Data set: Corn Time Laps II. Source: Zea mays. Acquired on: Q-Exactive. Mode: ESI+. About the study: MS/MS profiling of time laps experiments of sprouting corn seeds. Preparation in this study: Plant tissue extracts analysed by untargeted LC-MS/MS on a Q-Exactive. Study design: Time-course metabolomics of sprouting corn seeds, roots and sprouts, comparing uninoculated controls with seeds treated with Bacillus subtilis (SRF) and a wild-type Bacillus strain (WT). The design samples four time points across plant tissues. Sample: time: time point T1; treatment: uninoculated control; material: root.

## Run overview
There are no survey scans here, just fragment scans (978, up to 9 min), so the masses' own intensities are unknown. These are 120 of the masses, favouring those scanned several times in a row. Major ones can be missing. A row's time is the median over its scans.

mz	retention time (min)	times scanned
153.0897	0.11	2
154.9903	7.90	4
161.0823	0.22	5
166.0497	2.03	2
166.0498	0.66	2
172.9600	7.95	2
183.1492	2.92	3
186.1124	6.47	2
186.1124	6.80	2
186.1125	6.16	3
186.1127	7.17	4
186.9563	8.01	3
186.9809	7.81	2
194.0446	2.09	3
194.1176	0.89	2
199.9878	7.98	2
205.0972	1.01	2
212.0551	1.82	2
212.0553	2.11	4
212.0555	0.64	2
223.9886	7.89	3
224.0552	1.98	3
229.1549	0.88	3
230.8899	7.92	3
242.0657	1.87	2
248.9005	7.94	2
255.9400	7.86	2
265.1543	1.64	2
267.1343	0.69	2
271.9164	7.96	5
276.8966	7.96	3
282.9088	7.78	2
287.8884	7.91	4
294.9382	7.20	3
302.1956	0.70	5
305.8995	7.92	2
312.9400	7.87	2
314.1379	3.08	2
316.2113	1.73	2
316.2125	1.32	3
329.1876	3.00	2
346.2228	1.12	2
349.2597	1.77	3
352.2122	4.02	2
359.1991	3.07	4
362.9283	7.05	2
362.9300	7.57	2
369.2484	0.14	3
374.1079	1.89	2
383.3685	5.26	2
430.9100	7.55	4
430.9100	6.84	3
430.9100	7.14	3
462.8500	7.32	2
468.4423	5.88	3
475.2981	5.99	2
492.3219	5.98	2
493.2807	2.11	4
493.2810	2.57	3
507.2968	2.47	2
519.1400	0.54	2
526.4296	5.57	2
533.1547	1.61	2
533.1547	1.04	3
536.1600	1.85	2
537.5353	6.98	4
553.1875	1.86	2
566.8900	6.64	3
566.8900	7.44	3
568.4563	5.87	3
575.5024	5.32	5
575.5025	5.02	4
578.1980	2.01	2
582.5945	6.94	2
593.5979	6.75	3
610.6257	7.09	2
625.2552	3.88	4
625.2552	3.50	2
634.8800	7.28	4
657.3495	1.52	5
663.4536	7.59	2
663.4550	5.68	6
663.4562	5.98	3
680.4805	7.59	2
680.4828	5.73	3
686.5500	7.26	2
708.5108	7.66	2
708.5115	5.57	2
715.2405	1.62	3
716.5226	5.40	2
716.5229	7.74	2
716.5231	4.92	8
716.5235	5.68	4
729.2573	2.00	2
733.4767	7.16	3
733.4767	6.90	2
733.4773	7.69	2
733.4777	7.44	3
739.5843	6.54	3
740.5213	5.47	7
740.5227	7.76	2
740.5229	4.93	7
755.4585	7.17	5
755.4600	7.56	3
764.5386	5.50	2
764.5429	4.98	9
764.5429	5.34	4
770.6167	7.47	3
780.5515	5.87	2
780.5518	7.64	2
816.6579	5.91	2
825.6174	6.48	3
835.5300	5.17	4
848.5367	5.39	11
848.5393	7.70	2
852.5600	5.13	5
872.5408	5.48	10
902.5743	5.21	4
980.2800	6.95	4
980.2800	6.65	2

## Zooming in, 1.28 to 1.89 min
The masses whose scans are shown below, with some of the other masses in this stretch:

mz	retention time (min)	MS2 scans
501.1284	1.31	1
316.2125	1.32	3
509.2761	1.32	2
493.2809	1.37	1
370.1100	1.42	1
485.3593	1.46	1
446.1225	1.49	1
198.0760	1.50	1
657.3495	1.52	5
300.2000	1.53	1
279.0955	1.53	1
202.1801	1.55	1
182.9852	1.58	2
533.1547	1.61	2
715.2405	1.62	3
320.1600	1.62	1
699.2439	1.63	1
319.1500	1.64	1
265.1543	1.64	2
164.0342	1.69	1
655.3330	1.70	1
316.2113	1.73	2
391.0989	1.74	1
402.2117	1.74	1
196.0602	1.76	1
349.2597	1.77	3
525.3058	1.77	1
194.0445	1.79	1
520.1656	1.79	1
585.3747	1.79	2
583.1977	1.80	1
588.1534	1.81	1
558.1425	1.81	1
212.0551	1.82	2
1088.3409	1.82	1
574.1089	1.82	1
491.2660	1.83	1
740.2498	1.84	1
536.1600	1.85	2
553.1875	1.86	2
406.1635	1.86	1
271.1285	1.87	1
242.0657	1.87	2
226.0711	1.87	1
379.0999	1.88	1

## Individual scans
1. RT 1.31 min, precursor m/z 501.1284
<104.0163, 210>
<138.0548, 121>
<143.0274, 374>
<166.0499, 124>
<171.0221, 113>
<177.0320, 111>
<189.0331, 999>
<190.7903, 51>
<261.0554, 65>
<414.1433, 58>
Tentative composition C19H25N4O10S+.
Annotated peaks: 104.0163: C3H6NOS+; 138.0548: C7H8NO2+; 143.0274: C5H7N2OS+; 166.0499: C8H8NO3+

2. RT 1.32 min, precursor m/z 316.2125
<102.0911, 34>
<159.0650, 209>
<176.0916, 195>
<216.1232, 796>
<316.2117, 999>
[M+H]+ of C16H29NO5; best candidate, uncertain: COC(=O)CCC(=O)OCCN1C(C)(C)CC(O)CC1(C)C.
Possible structures for C16H29NO5 [M+H]+ (probability): COC(=O)CCC(=O)OCCN1C(C)(C)CC(O)CC1(C)C 0.65; C=C(CC(=O)OC)OOCCN1C(C)(C)CC(O)CC1(C)C 0.06; COC(=O)CCC(=O)OCCN1C(C)(C)CCC(O)C1(C)C 0.03; none of these 0.26
Annotated peaks: 102.0911: C5H12NO+; 159.0650: C7H11O4+ loss of C9H19NO; 176.0916: C7H14NO4+ loss of C9H16O; 216.1232: C10H18NO4+ loss of C6H12O; 316.2117: C16H30NO5+ (precursor)

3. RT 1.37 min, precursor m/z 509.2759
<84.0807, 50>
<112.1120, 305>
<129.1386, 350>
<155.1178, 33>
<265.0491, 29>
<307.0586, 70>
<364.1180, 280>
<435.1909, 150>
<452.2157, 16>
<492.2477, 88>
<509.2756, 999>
Likely formula C28H36N4O5 ([M+H]+, ion C28H37N4O5+).
Annotated peaks: 84.0807: C5H10N+; 112.1120: C7H14N+; 129.1386: C7H17N2+; 155.1178: C8H15N2O+; 265.0491: C16H9O4+; 364.1180: C21H18NO5+ loss of C7H19N3; 435.1909: C25H27N2O5+ loss of C3H10N2; 492.2477: C28H34N3O5+ loss of NH3; 509.2756: C28H37N4O5+ (precursor)

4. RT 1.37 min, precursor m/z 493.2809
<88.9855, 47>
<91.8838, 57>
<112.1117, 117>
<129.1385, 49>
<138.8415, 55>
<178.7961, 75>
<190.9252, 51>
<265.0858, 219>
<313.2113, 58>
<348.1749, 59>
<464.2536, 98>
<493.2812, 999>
Tentative composition C28H37N4O4+. A better scan would help confirm this.
Annotated peaks: 112.1117: C7H14N+; 129.1385: C7H17N2+; 265.0858: C17H13O3+; 313.2113: C16H29N2O4+ loss of C12H8N2; 348.1749: C26H22N+; 464.2536: C27H34N3O4+ loss of CH3N; 493.2812: C28H37N4O4+ (precursor)

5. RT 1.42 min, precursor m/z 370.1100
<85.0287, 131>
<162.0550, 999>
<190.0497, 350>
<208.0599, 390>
Ranked ion formulas (unconfirmed): C20H20NO4S+, score 0.55; C14H21NNaO9+, score 0.17. Top candidate: [M+H]+ of C20H19NO4S. Under C20H20NO4S+: assigned product ions: 208.0599 C10H10NO4+, 190.0497 C10H8NO3+, 162.0550 C9H8NO2+, 85.0287 C4H5O2+.

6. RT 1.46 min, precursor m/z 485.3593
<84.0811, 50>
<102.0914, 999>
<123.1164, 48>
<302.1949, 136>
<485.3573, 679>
[M+H]+ of C26H48N2O6, probably CC1(C)CC(OC(=O)CCC(=O)OC2CC(C)(C)N(CCO)C(C)(C)C2)CC(C)(C)N1CCO.
Possible structures for C26H48N2O6 [M+H]+ (probability): CC1(C)CC(OC(=O)CCC(=O)OC2CC(C)(C)N(CCO)C(C)(C)C2)CC(C)(C)N1CCO 0.71; CCON1C(C)(C)CC(OC(=O)CCC(=O)OC2CC(C)(C)N(OCC)C(C)(C)C2)CC1(C)C 0.04; none of these 0.25
Annotated peaks: 84.0811: C5H10N+ tetrahydropyridinium (piperidine type); 102.0914: C5H12NO+; 123.1164: C9H15+; 302.1949: C15H28NO5+ (*OC(=O)CCC(=O)OC1CC(C)(C)N(CCO)C(C)(C)C1); 485.3573: C26H49N2O6+ (precursor)

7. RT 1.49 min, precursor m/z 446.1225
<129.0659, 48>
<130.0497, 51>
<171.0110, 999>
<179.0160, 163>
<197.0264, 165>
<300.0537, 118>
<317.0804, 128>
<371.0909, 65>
Likely formula C17H23N3O9S ([M+H]+, ion C17H24N3O9S+). Likely class: Carboxylic acids and derivatives.
Possible structures for C17H23N3O9S [M+H]+ (probability): COc1cc(O)cc(SCC(NC(=O)CCC(N)C(=O)O)C(=O)NCC(=O)O)c1O 0.07; Cc1c(O)cc(O)c(O)c1SCC(NC(=O)CCC(N)C(=O)O)C(=O)NCC(=O)O (in silico) 0.04; Cc1cc(O)c(O)c(O)c1SCC(NC(=O)CCC(N)C(=O)O)C(=O)NCC(=O)O (in silico) 0.04; Cc1c(SCC(NC(=O)CCC(N)C(=O)O)C(=O)NCC(=O)O)cc(O)c(O)c1O (in silico) 0.03; none of these 0.82
Annotated peaks: 129.0659: C5H9N2O2+; 130.0497: C5H8NO3+; 171.0110: C7H7O3S+; 179.0160: C9H7O2S+; 197.0264: C9H9O3S+; 300.0537: C12H14NO6S+ loss of C5H10N2O3; 317.0804: C12H17N2O6S+ loss of C5H7NO3; 371.0909: C15H19N2O7S+ loss of C2H5NO2

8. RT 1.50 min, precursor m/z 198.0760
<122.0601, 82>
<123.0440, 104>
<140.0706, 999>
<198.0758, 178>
Likely formula C9H11NO4 ([M+H]+, ion C9H12NO4+).
Possible structures for C9H11NO4 [M+H]+ (probability): 2-hydroxy-N-(2-hydroxy-4-methoxyphenyl)acetamide, COc1ccc(NC(=O)CO)c(O)c1 0.17; COc1ccc(O)c(NC(=O)CO)c1 (in silico) 0.03; none of these 0.80
Annotated peaks: 122.0601: C7H8NO+ loss of C2H4O3; 123.0440: C7H7O2+ loss of C2H5NO2; 140.0706: C7H10NO2+ loss of C2H2O2; 198.0758: C9H12NO4+ (precursor)

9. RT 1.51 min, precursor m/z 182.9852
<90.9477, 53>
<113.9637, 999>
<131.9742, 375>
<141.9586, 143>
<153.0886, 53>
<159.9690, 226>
Reads as inorganic or metal-containing ion.

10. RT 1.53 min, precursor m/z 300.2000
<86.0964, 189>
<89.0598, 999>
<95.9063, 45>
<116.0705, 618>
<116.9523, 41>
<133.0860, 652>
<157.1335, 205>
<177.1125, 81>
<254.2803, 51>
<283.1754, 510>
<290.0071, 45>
Ion formula C12H30NO7+; adduct and structure open.
Annotated peaks: 89.0598: C4H9O2+; 133.0860: C6H13O3+; 283.1754: C12H27O7+ loss of NH3

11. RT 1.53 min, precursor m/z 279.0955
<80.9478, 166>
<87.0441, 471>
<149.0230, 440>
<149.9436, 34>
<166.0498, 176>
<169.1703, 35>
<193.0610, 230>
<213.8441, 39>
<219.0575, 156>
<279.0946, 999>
By mass alone: 87.0441 C4H7O2+.

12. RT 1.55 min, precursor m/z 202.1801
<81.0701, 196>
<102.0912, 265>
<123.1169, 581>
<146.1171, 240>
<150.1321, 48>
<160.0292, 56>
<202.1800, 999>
[M+H]+ of C11H23NO2, probably 4-Hydroxy-1-(2-hydroxyethyl)-2,2,6,6-tetramethylpiperidine, CC1(C)CC(O)CC(C)(C)N1CCO.
Possible structures for C11H23NO2 [M+H]+ (probability): 4-Hydroxy-1-(2-hydroxyethyl)-2,2,6,6-tetramethylpiperidine, CC1(C)CC(O)CC(C)(C)N1CCO 0.79; 1-(1-hydroxyethyl)-2,2,6,6-tetramethylpiperidin-4-ol, CC(O)N1C(C)(C)CC(O)CC1(C)C 0.05; none of these 0.16
Annotated peaks: 81.0701: C6H9+; 102.0912: C5H12NO+ loss of C6H12O; 123.1169: C9H15+; 146.1171: C7H16NO2+ loss of C4H8; 202.1800: C11H24NO2+ (precursor)

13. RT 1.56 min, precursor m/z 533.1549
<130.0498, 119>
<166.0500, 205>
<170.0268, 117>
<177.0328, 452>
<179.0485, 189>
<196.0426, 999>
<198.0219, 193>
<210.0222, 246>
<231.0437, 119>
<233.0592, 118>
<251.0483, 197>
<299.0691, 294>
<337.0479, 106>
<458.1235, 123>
Likely formula C20H28N4O11S ([M+H]+, ion C20H29N4O11S+).
Annotated peaks: 130.0498: C5H8NO3+; 166.0500: C8H8NO3+; 170.0268: C7H8NO2S+; 196.0426: C9H10NO2S+; 198.0219: C8H8NO3S+; 210.0222: C9H8NO3S+; 299.0691: C12H15N2O5S+; 337.0479: C14H13N2O6S+ loss of C6H16N2O5; 458.1235: C18H24N3O9S+ loss of C2H5NO2

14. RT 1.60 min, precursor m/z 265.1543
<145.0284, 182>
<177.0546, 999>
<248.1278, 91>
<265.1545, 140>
[M+H]+ of C14H20N2O3: Feruloylputrescine, COc1cc(C=CC(=O)NCCCCN)ccc1O. Likely class: Cinnamic acids and derivatives.
Possible structures for C14H20N2O3 [M+H]+ (probability): Feruloylputrescine, COc1cc(C=CC(=O)NCCCCN)ccc1O 0.99; none of these 0.01
Annotated peaks: 145.0284: C9H5O2+; 177.0546: C10H9O3+ feruloyl acylium; 248.1278: C14H18NO3+ loss of NH3; 265.1545: C14H21N2O3+ (precursor)

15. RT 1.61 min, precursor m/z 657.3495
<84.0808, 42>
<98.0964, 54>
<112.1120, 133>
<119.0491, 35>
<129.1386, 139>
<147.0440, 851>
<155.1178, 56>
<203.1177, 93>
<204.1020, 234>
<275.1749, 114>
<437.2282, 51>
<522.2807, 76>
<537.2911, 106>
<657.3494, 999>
Tentative composition C34H49N4O9+.
Possible structures for C34H48N4O9 [M+H]+ (probability): O=C1CC(c2ccc(O)cc2)NCCCNCCCCN(C(=O)C=Cc2ccc(OC3OC(CO)C(O)C(O)C3O)cc2)CCCN1 (in silico) 0.11; O=C1CC(c2ccc(OC3OC(CO)C(O)C(O)C3O)cc2)NCCCNCCCCN(C(=O)C=Cc2ccc(O)cc2)CCCN1 (in silico) 0.03; none of these 0.86
Annotated peaks: 84.0808: C5H10N+; 98.0964: C6H12N+; 112.1120: C7H14N+; 119.0491: C8H7O+; 129.1386: C7H17N2+; 147.0440: C9H7O2+; 155.1178: C8H15N2O+; 203.1177: C12H15N2O+; 204.1020: C12H14NO2+; 275.1749: C16H23N2O2+; 437.2282: C22H33N2O7+; 522.2807: C26H40N3O8+ loss of C8H9NO; 537.2911: C26H41N4O8+ loss of C8H8O; 657.3494: C34H49N4O9+ (precursor)

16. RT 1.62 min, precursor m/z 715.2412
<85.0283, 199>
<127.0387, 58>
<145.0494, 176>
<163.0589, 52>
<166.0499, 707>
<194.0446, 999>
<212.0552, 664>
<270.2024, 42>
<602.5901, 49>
[M+NH4]+ of C27H39NO20; a weak lead is HMBOA dihexose, COc1ccc2c(c1)OC(OC1OC(CO)C(O)C(OC3OC(CO)C(OC4OC(CO)C(O)C(O)C4O)C(O)C3O)C1O)C(=O)N2O or something close to it. Likely class: Benzoxazines.
Possible structures for C27H39NO20 [M+NH4]+ (probability): HMBOA dihexose, COc1ccc2c(c1)OC(OC1OC(CO)C(O)C(OC3OC(CO)C(OC4OC(CO)C(O)C(O)C4O)C(O)C3O)C1O)C(=O)N2O 0.23; none of these 0.77
Annotated peaks: 85.0283: C4H5O2+; 127.0387: C6H7O3+; 145.0494: C6H9O4+; 166.0499: C8H8NO3+; 194.0446: C9H8NO4+; 212.0552: C9H10NO5+

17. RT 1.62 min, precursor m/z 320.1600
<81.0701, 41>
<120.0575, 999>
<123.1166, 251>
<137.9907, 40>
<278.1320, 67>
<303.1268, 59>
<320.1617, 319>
Tentative composition C16H22N3O4+. Another ion of the same compound would help confirm this.
Annotated peaks: 81.0701: C6H9+; 120.0575: C8H8O+•; 123.1166: C9H15+ loss of C7H7N3O4; 320.1617: C16H22N3O4+ (precursor)

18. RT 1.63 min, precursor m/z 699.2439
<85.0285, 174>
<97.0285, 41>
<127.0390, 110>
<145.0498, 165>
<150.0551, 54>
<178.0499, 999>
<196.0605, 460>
By mass alone: 127.0390 C6H7O3+, 85.0285 C4H5O2+.

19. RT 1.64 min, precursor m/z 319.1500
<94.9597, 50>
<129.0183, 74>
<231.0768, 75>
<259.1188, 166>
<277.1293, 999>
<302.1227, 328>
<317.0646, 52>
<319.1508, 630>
Tentative composition C14H19N6O3+.
Annotated peaks: 231.0768: C12H11N2O3+ loss of C2H8N4; 259.1188: C13H15N4O2+ loss of CH4N2O; 277.1293: C13H17N4O3+ loss of CH2N2; 319.1508: C14H19N6O3+ (precursor)

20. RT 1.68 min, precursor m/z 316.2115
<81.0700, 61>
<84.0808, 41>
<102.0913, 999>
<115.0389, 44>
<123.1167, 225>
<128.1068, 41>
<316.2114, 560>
Likely formula C16H29NO5 ([M+H]+, ion C16H30NO5+). Likely class: Fatty Acyls.
Possible structures for C16H29NO5 [M+H]+ (probability): COC(=O)CCC(=O)OCCN1C(C)(C)CC(O)CC1(C)C 0.11; CC1(C)CC(OC(=O)CCCC(=O)O)CC(C)(C)N1CCO (in silico) 0.03; COC(=O)CCC(=O)OC1CC(C)(C)N(CCO)C(C)(C)C1 (in silico) 0.03; none of these 0.83
Annotated peaks: 81.0700: C6H9+; 84.0808: C5H10N+; 102.0913: C5H12NO+; 115.0389: C5H7O3+; 123.1167: C9H15+ loss of C7H15NO5; 128.1068: C7H14NO+ loss of C9H16O4; 316.2114: C16H30NO5+ (precursor)

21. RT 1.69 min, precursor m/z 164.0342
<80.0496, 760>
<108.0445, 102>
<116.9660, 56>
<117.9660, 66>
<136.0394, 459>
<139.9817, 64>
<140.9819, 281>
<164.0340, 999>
Ion formula C8H6NO3+; adduct and structure open.
Possible structures for C8H5NO3 [M+H]+ (probability): O=c1[nH]c2ccccc2oc1=O 0.15; O=C1Oc2ccccc2C1=NO (in silico) 0.04; none of these 0.81
Annotated peaks: 80.0496: C5H6N+ loss of C3O3; 108.0445: C6H6NO+ loss of C2O2; 136.0394: C7H6NO2+ loss of CO; 164.0340: C8H6NO3+ (precursor)

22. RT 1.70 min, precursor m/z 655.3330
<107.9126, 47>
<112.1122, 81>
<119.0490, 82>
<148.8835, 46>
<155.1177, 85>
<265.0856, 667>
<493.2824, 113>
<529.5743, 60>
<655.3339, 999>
Mass differences fit C6H10O5 to 493.2824. By mass alone: 112.1122 C7H14N+.

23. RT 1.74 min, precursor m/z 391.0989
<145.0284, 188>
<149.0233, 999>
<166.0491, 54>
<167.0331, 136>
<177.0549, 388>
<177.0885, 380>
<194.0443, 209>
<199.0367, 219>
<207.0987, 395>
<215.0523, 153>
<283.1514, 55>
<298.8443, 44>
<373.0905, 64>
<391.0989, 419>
Likely 3-O-Feruloylquinic acid, COc1cc(C=CC(=O)OC2CC(O)(C(=O)O)CC(O)C2O)ccc1O or a close isomer (C17H20O9, [M+Na]+). A better scan would help confirm this.
Possible structures for C17H20O9 [M+Na]+ (probability): 3-O-Feruloylquinic acid, COc1cc(C=CC(=O)OC2CC(O)(C(=O)O)CC(O)C2O)ccc1O 0.26; 4-Feruloylquinic acid, COc1cc(C=CC(=O)OC2C(O)CC(O)(C(=O)O)CC2O)ccc1O 0.19; COc1ccc(C=CC(=O)OC2C(O)CC(O)(C(=O)O)CC2O)cc1O 0.03; none of these 0.52
Annotated peaks: 145.0284: C9H5O2+; 149.0233: C8H5O3+; 167.0331: C8H7O4+; 177.0549: C10H9O3+; 177.0885: C9H14NaO2+; 199.0367: C10H8NaO3+ loss of C7H12O6; 207.0987: C10H16NaO3+ loss of C7H4O6; 215.0523: C7H12NaO6+ loss of C10H8O3; 373.0905: C17H18NaO8+ loss of H2O; 391.0989: C17H20NaO9+ (precursor)

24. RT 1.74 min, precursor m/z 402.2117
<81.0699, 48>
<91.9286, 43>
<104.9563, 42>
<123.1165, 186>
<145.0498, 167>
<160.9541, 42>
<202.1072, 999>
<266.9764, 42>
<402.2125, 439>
Likely formula C19H31NO8 ([M+H]+, ion C19H32NO8+). Likely class: Carboxylic acids and derivatives.
Possible structures for C19H31NO8 [M+H]+ (probability): CC1(C)CC(OC(=O)CCC(=O)O)CC(C)(C)N1CCOC(=O)CCC(=O)O (in silico) 0.22; none of these 0.78
Annotated peaks: 81.0699: C6H9+; 123.1165: C9H15+; 145.0498: C6H9O4+; 202.1072: C9H16NO4+; 402.2125: C19H32NO8+ (precursor)

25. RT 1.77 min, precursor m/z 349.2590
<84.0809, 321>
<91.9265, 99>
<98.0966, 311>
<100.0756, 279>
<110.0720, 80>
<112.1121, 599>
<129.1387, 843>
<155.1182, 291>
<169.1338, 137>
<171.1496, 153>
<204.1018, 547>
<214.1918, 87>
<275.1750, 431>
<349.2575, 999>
Ranked ion formulas (unconfirmed): C19H33N4O2+, score 0.46. By mass alone: 171.1496 C9H19N2O+, 169.1338 C9H17N2O+, 155.1182 C8H15N2O+, 129.1387 C7H17N2+, 112.1121 C7H14N+, 100.0756 C5H10NO+, 98.0966 C6H12N+, 84.0809 C5H10N+. Commonly read as 84.0809 (lysine or pipecolate immonium), though other structures fit.

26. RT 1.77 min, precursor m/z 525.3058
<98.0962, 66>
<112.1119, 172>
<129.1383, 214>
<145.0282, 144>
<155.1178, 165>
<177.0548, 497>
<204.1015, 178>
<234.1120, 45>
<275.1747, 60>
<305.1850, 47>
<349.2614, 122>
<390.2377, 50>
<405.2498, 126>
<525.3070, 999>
Likely formula C29H40N4O5 ([M+H]+, ion C29H41N4O5+).
Possible structures for C29H40N4O5 [M+H]+ (probability): COc1cc(C=CC(=O)N(CCCNCCCCNCCCN)C(=O)C=Cc2ccc(O)cc2)ccc1O 0.16; COc1cc(C=CC(=O)N2CCCCNCCCNC(c3ccc(O)cc3)CC(=O)NCCC2)ccc1O (in silico) 0.09; none of these 0.75
Annotated peaks: 98.0962: C6H12N+; 112.1119: C7H14N+; 129.1383: C7H17N2+; 145.0282: C9H5O2+; 155.1178: C8H15N2O+; 177.0548: C10H9O3+; 204.1015: C12H14NO2+; 234.1120: C13H16NO3+; 275.1747: C16H23N2O2+; 305.1850: C17H25N2O3+; 390.2377: C21H32N3O4+ loss of C8H9NO; 405.2498: C21H33N4O4+ loss of C8H8O; 525.3070: C29H41N4O5+ (precursor)

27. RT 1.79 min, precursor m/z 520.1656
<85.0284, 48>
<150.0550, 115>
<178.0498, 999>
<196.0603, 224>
Ion formula C21H30NO14+; adduct and structure open.
Annotated peaks: 85.0284: C4H5O2+; 150.0550: C8H8NO2+; 178.0498: C9H8NO3+; 196.0603: C9H10NO4+

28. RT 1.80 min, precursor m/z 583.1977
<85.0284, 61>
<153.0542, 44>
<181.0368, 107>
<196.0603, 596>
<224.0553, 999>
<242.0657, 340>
Likely formula C22H31NO16 ([M+NH4]+, ion C22H35N2O16+).
Annotated peaks: 85.0284: C4H5O2+; 153.0542: C8H9O3+; 181.0368: C8H7NO4+•; 196.0603: C9H10NO4+; 224.0553: C10H10NO5+; 242.0657: C10H12NO6+

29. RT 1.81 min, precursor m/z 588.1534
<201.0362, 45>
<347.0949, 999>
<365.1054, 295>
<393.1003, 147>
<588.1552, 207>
Elutes with scan 28, and together they fit one molecule, C22H31NO16, as [M+NH4]+ there and [M+Na]+ here. That would make the ion C22H31NNaO16+.
Annotated peaks: 201.0362: C6H10NaO6+; 347.0949: C12H20NaO10+; 365.1054: C12H22NaO11+; 393.1003: C13H22NaO12+ loss of C9H9NO4; 588.1552: C22H31NNaO16+ (precursor)

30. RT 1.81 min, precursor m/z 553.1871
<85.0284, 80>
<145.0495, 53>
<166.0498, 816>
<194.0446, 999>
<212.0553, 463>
[M+NH4]+ of C21H29NO15; a weak lead is DIBOA dihexose, COc1ccc2c(c1)OC(OC1OC(CO)C(O)C(OC3OC(CO)C(O)C(O)C3O)C1O)C(=O)N2O or something close to it.
Possible structures for C21H29NO15 [M+NH4]+ (probability): DIBOA dihexose, COc1ccc2c(c1)OC(OC1OC(CO)C(O)C(OC3OC(CO)C(O)C(O)C3O)C1O)C(=O)N2O 0.26; COc1ccc2c(c1)OC(OC1OC(CO)C(O)C(O)C1O)C(=O)N2OC1OC(CO)C(O)C(O)C1O 0.13; COc1ccc2c(c1)OC(OC1OC(COC3OC(CO)C(O)C(O)C3O)C(O)C(O)C1O)C(=O)N2O (in silico) 0.05; COc1ccc2c(c1)OC(OC1OC(CO)C(OC3OC(CO)C(O)C(O)C3O)C(O)C1O)C(=O)N2O (in silico) 0.03; DIMBOA + O-Hex-Hex, COc1ccc2c(c1)OC(OC1OC(CO)C(O)C(O)C1OC1OC(CO)C(O)C(O)C1O)C(=O)N2O (in silico) 0.03; none of these 0.50
Annotated peaks: 85.0284: C4H5O2+; 145.0495: C6H9O4+; 166.0498: C8H8NO3+; 194.0446: C9H8NO4+; 212.0553: C9H10NO5+

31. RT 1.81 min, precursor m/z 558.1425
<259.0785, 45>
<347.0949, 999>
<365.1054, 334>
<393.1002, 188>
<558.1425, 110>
Appears at about the same time as scan 30, and together they fit one molecule, C21H29NO15, as [M+NH4]+ there and [M+Na]+ here. The ion is then C21H29NNaO15+.
Possible structures for C21H29NO15 [M+Na]+ (probability): COc1ccc2c(c1)OC(OC1OC(COC3OC(CO)C(O)C(O)C3O)C(O)C(O)C1O)C(=O)N2O (in silico) 0.07; COc1ccc2c(c1)OC(OC1OC(CO)C(OC3OC(CO)C(O)C(O)C3O)C(O)C1O)C(=O)N2O (in silico) 0.05; none of these 0.88
Annotated peaks: 259.0785: C9H16NaO7+; 347.0949: C12H20NaO10+; 365.1054: C12H22NaO11+ loss of C9H7NO4; 393.1002: C13H22NaO12+ loss of C8H7NO3; 558.1425: C21H29NNaO15+ (precursor)

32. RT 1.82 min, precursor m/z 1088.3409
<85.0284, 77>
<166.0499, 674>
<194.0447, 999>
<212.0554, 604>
Comes out with scan 30, and together they fit one molecule, C21H29NO15, as [M+NH4]+ there and [2M+NH4]+ here. The ion is then C42H62N3O30+.
Annotated peaks: 85.0284: C4H5O2+; 166.0499: C8H8NO3+; 194.0447: C9H8NO4+; 212.0554: C9H10NO5+

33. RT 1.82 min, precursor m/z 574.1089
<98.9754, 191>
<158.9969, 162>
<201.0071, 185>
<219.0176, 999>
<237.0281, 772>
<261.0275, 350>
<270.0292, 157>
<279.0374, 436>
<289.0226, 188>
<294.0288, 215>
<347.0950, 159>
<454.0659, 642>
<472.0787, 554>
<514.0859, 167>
Ranked ion formulas (unconfirmed): C19H30NO15P2+, score 0.16. Mass differences fit C2H4O2 to 514.0859.

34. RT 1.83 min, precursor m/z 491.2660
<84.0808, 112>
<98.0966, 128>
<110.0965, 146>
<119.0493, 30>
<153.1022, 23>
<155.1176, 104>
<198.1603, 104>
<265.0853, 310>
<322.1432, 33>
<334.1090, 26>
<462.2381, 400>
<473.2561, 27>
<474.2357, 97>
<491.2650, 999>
Likely formula C28H34N4O4 ([M+H]+, ion C28H35N4O4+).
Annotated peaks: 84.0808: C5H10N+; 98.0966: C6H12N+; 110.0965: C7H12N+; 119.0493: C8H7O+; 153.1022: C8H13N2O+; 155.1176: C8H15N2O+; 198.1603: C10H20N3O+; 265.0853: C17H13O3+; 322.1432: C20H20NO3+ loss of C8H15N3O; 462.2381: C27H32N3O4+ loss of CH3N; 473.2561: C28H33N4O3+ loss of H2O; 491.2650: C28H35N4O4+ (precursor)

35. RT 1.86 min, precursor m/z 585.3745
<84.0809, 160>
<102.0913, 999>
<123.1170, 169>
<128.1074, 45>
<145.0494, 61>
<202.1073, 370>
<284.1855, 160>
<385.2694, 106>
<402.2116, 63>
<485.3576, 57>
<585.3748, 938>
Tentative composition C30H53N2O9+.
Possible structures for C30H52N2O9 [M+H]+ (probability): CC1(C)CC(OC(=O)CCC(=O)OC2CC(C)(C)N(CCOC(=O)CCC(=O)O)C(C)(C)C2)CC(C)(C)N1CCO (in silico) 0.10; none of these 0.90
Annotated peaks: 84.0809: C5H10N+; 102.0913: C5H12NO+; 123.1170: C9H15+; 128.1074: C7H14NO+; 145.0494: C6H9O4+; 202.1073: C9H16NO4+; 284.1855: C15H26NO4+; 385.2694: C20H37N2O5+; 402.2116: C19H32NO8+ loss of C11H21NO; 485.3576: C26H49N2O6+ loss of C4H4O3; 585.3748: C30H53N2O9+ (precursor)

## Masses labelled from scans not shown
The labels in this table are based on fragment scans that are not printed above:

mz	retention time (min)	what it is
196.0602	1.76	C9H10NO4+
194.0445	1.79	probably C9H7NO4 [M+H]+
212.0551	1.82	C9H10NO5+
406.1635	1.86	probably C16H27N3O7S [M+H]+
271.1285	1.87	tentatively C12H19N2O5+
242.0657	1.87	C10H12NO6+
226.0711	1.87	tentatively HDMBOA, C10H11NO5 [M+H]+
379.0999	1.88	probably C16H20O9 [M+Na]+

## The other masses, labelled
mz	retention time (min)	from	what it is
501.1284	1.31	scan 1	tentatively C19H25N4O10S+
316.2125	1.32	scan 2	tentatively COC(=O)CCC(=O)OCCN1C(C)(C)CC(O)CC1(C)C, C16H29NO5 [M+H]+, usually a lab contaminant
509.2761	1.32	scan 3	probably C28H36N4O5 [M+H]+
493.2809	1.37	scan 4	tentatively C28H37N4O4+
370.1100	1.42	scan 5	no label
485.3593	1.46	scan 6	likely CC1(C)CC(OC(=O)CCC(=O)OC2CC(C)(C)N(CCO)C(C)(C)C2)CC(C)(C)N1CCO, C26H48N2O6 [M+H]+, usually a lab contaminant
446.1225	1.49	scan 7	probably C17H23N3O9S [M+H]+
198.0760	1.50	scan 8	probably C9H11NO4 [M+H]+
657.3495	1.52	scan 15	tentatively C34H49N4O9+
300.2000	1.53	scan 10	C12H30NO7+
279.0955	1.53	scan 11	no label
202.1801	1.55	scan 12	likely 4-Hydroxy-1-(2-hydroxyethyl)-2,2,6,6-tetramethylpiperidine, C11H23NO2 [M+H]+, usually a lab contaminant
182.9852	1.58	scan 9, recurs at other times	probably an inorganic or metal-containing ion (perhaps background, or a peak's tail)
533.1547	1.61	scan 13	probably C20H28N4O11S [M+H]+
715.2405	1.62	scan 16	tentatively HMBOA dihexose or an isomer, C27H39NO20 [M+NH4]+
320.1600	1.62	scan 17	tentatively C16H22N3O4+
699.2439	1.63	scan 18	no label
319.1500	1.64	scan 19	tentatively C14H19N6O3+
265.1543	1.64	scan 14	Feruloylputrescine, C14H20N2O3 [M+H]+
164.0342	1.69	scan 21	C8H6NO3+
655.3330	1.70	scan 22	no label
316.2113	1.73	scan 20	probably C16H29NO5 [M+H]+
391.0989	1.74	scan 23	likely 3-O-Feruloylquinic acid or an isomer, C17H20O9 [M+Na]+
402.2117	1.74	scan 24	probably C19H31NO8 [M+H]+
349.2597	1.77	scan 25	no label
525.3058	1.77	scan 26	probably C29H40N4O5 [M+H]+
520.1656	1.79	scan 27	C21H30NO14+
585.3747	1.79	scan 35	tentatively C30H53N2O9+
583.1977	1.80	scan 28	probably C22H31NO16 [M+NH4]+
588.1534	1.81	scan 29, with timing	probably [M+Na]+ of the molecule that gives 583.1977 (C22H31NO16)
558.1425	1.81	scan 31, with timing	probably [M+Na]+ of the molecule that gives 553.1875 (tentatively DIBOA dihexose or an isomer)
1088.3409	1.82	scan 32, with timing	probably [2M+NH4]+ of the molecule that gives 553.1875 (tentatively DIBOA dihexose or an isomer)
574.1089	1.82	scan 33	no label
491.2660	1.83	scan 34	probably C28H34N4O4 [M+H]+
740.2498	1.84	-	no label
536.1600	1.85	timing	probably [M+H]+ of the molecule that gives 553.1875 (tentatively DIBOA dihexose or an isomer)
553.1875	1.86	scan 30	tentatively DIBOA dihexose or an isomer, C21H29NO15 [M+NH4]+

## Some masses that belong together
- At 1.80 min, 2 masses probably come from one molecule, C22H31NO16: 583.1977 [M+NH4]+ and 588.1534 [M+Na]+.
- At 1.86 min, 4 masses probably come from one molecule, tentatively DIBOA dihexose or an isomer (C21H29NO15): 553.1875 [M+NH4]+, 536.1600 [M+H]+, 558.1425 [M+Na]+ and 1088.3409 [2M+NH4]+.